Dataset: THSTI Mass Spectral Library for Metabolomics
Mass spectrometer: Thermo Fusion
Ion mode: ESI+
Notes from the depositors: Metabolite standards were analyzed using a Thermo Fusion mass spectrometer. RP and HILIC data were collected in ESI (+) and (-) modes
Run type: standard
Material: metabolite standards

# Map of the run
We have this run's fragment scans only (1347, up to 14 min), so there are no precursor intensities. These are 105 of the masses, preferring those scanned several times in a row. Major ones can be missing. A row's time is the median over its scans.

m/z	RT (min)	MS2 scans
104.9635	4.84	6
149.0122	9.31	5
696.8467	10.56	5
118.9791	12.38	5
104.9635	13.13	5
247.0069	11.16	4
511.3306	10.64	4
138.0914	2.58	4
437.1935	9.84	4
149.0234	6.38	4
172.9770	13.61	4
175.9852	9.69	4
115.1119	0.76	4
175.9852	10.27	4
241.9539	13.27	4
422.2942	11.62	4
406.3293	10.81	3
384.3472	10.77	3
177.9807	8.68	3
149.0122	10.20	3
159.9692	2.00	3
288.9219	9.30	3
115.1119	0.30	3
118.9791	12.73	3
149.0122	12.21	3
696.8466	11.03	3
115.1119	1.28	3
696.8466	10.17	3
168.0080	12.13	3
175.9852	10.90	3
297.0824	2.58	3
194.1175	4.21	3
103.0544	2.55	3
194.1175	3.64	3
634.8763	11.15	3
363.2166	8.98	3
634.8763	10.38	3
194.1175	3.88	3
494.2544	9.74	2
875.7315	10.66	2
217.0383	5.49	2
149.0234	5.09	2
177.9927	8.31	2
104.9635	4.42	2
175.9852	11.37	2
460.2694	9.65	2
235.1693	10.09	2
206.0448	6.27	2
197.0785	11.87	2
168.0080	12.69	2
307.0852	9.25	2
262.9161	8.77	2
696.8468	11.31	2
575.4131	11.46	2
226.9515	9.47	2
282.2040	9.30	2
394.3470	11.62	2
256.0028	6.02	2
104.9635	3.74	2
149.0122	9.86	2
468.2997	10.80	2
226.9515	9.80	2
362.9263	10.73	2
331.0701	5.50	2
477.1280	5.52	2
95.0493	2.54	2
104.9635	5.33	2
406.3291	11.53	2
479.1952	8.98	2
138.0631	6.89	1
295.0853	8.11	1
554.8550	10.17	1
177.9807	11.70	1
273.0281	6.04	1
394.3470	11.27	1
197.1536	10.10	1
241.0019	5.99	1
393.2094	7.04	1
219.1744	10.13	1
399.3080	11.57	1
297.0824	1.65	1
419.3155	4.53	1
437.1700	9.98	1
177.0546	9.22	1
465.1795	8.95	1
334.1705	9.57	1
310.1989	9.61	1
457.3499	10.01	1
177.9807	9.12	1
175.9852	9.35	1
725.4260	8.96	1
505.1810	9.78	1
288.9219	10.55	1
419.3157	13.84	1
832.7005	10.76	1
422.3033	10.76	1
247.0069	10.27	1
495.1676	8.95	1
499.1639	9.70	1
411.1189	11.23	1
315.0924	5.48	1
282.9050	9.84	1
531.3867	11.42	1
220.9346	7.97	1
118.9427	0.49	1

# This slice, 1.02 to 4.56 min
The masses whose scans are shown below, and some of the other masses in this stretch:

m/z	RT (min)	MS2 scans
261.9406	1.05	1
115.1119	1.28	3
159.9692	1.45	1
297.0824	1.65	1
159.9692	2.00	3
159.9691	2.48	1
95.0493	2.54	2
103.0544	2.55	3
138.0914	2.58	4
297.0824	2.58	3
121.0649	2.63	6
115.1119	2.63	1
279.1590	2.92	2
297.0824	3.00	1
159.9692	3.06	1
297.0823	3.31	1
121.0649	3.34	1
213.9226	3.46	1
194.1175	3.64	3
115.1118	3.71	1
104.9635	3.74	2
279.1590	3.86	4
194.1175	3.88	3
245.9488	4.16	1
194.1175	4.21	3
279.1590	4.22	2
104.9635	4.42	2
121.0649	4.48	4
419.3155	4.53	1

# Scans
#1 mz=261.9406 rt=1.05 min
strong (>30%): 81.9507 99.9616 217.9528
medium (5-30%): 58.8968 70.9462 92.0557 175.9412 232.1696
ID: Reads as inorganic or metal-containing ion. (p = 0.80)

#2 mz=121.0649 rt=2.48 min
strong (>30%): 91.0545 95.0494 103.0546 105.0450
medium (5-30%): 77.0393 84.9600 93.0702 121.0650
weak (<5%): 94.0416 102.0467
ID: Composition C8H9O+; not identified further. (p = 1.00).
Annotated peaks:
  121.0650 C8H9O+ (precursor)
  103.0546 C8H7+ (H2O lost)
  95.0494 C6H7O+ (C2H2 lost)
  93.0702 C7H9+ (CO lost)
  91.0545 C7H7+ (CH2O lost)
  77.0393 C6H5+ (C2H4O lost)

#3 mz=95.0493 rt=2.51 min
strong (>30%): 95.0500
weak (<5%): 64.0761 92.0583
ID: Best ion formula, uncertain: C6H7O+. Possibly formed in the source.

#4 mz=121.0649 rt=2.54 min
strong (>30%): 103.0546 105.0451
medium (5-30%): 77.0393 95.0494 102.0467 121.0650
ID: Composition C8H9O+; not identified further. (p = 1.00).
Annotated peaks:
  121.0650 C8H9O+ (precursor)
  103.0546 C8H7+ (H2O lost)
  95.0494 C6H7O+ (C2H2 lost)
  77.0393 C6H5+ (C2H4O lost)

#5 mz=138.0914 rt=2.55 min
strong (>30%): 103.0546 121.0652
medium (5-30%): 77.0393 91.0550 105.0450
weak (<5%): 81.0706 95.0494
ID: C8H11NO, seen as [M+H]+. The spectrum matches Tyramine, NCCc1ccc(O)cc1 (MSI level 2). Could also be m-Tyramine (NCCc1cccc(O)c1). (Benzenoids > Benzene and substituted derivatives).
Annotated peaks:
  121.0652 C8H9O+ (NH3 lost)
  103.0546 C8H7+ (H2O + NH3 lost)
  95.0494 C6H7O+ (C2H5N lost)
  91.0550 C7H7+ (CH5NO lost)
  77.0393 C6H5+ (C2H7NO lost)

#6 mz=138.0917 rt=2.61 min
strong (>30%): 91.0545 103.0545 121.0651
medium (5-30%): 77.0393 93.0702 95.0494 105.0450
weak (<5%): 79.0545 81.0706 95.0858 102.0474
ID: Composition C8H12NO+; not identified further. (p = 1.00). Class: Benzene and substituted derivatives.
Annotated peaks:
  121.0651 C8H9O+ (NH3 lost)
  103.0545 C8H7+ (H2O + NH3 lost)
  95.0494 C6H7O+ (C2H5N lost)
  93.0702 C7H9+ (CH3NO lost)
  91.0545 C7H7+ (CH5NO lost)
  81.0706 C6H9+ (C2H3NO lost)
  77.0393 C6H5+ (C2H7NO lost)

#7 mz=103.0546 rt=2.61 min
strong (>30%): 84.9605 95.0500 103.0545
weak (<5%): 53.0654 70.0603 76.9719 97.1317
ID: Best ion formula, uncertain: C8H7+. This ion alone may not settle the call. Some main peaks are unassigned, so the spectrum may be mixed.

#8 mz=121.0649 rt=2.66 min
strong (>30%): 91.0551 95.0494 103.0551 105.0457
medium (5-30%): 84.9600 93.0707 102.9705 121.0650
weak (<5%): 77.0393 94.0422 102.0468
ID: Composition C8H9O+; not identified further. (p = 1.00).
Annotated peaks:
  121.0650 C8H9O+ (precursor)
  103.0551 C8H7+ (H2O lost)
  95.0494 C6H7O+ (C2H2 lost)
  93.0707 C7H9+ (CO lost)
  91.0551 C7H7+ (CH2O lost)

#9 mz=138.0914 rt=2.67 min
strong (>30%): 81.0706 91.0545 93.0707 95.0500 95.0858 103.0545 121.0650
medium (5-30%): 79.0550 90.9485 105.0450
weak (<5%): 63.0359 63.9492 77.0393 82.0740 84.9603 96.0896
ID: Composition C8H12NO+; not identified further. (p = 1.00).
Annotated peaks:
  121.0650 C8H9O+ (NH3 lost)
  103.0545 C8H7+ (H2O + NH3 lost)
  95.0858 C7H11+ (HNCO lost)
  95.0500 C6H7O+ (C2H5N lost)
  93.0707 C7H9+ (CH3NO lost)
  91.0545 C7H7+ (CH5NO lost)
  81.0706 C6H9+ (C2H3NO lost)
  79.0550 C6H7+ (C2H5NO lost)

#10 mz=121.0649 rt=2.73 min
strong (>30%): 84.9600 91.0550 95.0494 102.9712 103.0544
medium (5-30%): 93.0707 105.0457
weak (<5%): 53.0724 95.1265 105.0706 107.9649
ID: Composition C8H9O+; not identified further. (p = 1.00).
Annotated peaks:
  103.0544 C8H7+ (H2O lost)
  95.0494 C6H7O+ (C2H2 lost)
  93.0707 C7H9+ (CO lost)
  91.0550 C7H7+ (CH2O lost)

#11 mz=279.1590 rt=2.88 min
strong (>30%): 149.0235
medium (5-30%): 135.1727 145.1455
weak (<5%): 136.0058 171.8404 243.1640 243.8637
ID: Ion C16H23O4+, likely [M+H]+ of C16H22O4; structure open. (p = 0.95). Class: Benzene and substituted derivatives.
Annotated peaks:
  149.0235 C8H5O3+
Candidates for C16H22O4 [M+H]+, with the chance of each:
  0.30 Dibutyl phthalate, CCCCOC(=O)c1ccccc1C(=O)OCCCC
  0.08 Diisobutyl phthalate, CC(C)COC(=O)c1ccccc1C(=O)OCC(C)C
  0.06 Octyl hydrogen phthalate, CCCCCCCCOC(=O)c1ccccc1C(=O)O
  0.56 something else

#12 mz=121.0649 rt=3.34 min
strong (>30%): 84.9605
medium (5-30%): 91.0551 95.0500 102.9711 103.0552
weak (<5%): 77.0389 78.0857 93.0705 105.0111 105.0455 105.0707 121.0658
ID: Composition C8H9O+; not identified further. Some main peaks are unassigned, so the spectrum may be mixed.

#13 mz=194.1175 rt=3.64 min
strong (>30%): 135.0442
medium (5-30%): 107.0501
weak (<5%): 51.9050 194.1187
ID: Composition C11H16NO2+; not identified further. (p = 0.99).
Annotated peaks:
  194.1187 C11H16NO2+ (precursor)
  135.0442 C8H7O2+ (C3H9N lost)
  107.0501 C7H7O+ (C4H9NO lost)

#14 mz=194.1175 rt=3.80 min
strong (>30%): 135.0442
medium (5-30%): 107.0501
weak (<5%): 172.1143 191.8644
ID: Composition C11H16NO2+; not identified further. (p = 0.99).
Annotated peaks:
  135.0442 C8H7O2+ (C3H9N lost)
  107.0501 C7H7O+ (C4H9NO lost)

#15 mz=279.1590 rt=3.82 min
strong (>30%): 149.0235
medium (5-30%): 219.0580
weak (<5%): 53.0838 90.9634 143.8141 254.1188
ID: Ion C16H23O4+, likely [M+H]+ of C16H22O4; structure open. (p = 0.95).
Annotated peaks:
  149.0235 C8H5O3+
Candidates for C16H22O4 [M+H]+, with the chance of each:
  0.28 Diisobutyl phthalate, CC(C)COC(=O)c1ccccc1C(=O)OCC(C)C
  0.07 Dibutyl phthalate, CCCCOC(=O)c1ccccc1C(=O)OCCCC
  0.06 Octyl hydrogen phthalate, CCCCCCCCOC(=O)c1ccccc1C(=O)O
  0.59 something else

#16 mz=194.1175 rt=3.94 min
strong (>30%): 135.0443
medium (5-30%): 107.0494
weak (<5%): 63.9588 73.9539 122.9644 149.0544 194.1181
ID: Composition C11H16NO2+; not identified further. (p = 0.99).
Annotated peaks:
  194.1181 C11H16NO2+ (precursor)
  135.0443 C8H7O2+ (C3H9N lost)
  107.0494 C7H7O+ (C4H9NO lost)

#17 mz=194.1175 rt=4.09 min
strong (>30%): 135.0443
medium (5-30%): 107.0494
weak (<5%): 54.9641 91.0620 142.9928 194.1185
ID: Composition C11H16NO2+; not identified further. (p = 0.99).
Annotated peaks:
  194.1185 C11H16NO2+ (precursor)
  135.0443 C8H7O2+ (C3H9N lost)
  107.0494 C7H7O+ (C4H9NO lost)

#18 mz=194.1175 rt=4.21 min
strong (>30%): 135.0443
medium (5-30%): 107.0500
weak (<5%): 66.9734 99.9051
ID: Composition C11H16NO2+; not identified further. (p = 0.99).
Annotated peaks:
  135.0443 C8H7O2+ (C3H9N lost)
  107.0500 C7H7O+ (C4H9NO lost)

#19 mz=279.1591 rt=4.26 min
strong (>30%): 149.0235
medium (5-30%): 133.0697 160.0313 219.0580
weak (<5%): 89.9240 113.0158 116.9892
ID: Ion C16H23O4+, likely [M+H]+ of C16H22O4; structure open. (p = 0.95).
Annotated peaks:
  149.0235 C8H5O3+

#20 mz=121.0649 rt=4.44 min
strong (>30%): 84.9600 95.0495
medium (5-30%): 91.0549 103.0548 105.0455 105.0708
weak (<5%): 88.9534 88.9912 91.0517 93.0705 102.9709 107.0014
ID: Composition C8H9O+; not identified further. Some main peaks are unassigned, so the spectrum may be mixed.

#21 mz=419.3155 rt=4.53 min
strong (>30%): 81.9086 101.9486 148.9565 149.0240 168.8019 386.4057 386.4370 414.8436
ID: Best ion formula, uncertain: C26H43O4+. Some main peaks are unassigned, so the spectrum may be mixed.

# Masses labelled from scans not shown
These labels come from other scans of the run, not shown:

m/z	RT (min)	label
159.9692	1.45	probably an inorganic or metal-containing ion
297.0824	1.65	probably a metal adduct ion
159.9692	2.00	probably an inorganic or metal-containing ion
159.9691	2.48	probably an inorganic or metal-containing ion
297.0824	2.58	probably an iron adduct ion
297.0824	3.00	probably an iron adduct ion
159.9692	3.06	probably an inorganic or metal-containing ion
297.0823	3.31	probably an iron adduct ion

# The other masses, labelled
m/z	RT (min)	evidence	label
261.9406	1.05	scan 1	probably an inorganic or metal-containing ion
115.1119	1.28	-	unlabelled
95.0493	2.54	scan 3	tentatively C6H7O+
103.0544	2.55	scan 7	tentatively C8H7+ (the spectrum may be mixed)
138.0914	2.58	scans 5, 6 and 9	putatively Tyramine or an isomer, C8H11NO [M+H]+
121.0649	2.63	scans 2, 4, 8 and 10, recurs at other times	C8H9O+ (perhaps background, or a peak's tail)
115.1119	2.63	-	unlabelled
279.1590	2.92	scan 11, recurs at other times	probably C16H22O4 [M+H]+ (perhaps background, or a peak's tail)
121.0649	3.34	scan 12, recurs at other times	probably C8H9O+ (the spectrum may be mixed) (perhaps background, or a peak's tail)
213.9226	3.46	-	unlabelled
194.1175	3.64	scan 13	C11H16NO2+
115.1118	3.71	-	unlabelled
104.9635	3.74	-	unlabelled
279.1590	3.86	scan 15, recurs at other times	probably C16H22O4 [M+H]+ (perhaps background, or a peak's tail)
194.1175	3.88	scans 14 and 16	C11H16NO2+
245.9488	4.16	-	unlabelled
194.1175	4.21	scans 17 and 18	C11H16NO2+
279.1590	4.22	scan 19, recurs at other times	probably C16H22O4 [M+H]+ (perhaps background, or a peak's tail)
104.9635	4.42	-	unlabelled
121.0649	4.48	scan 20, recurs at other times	probably C8H9O+ (the spectrum may be mixed) (perhaps background, or a peak's tail)
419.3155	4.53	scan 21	tentatively C26H43O4+ (the spectrum may be mixed)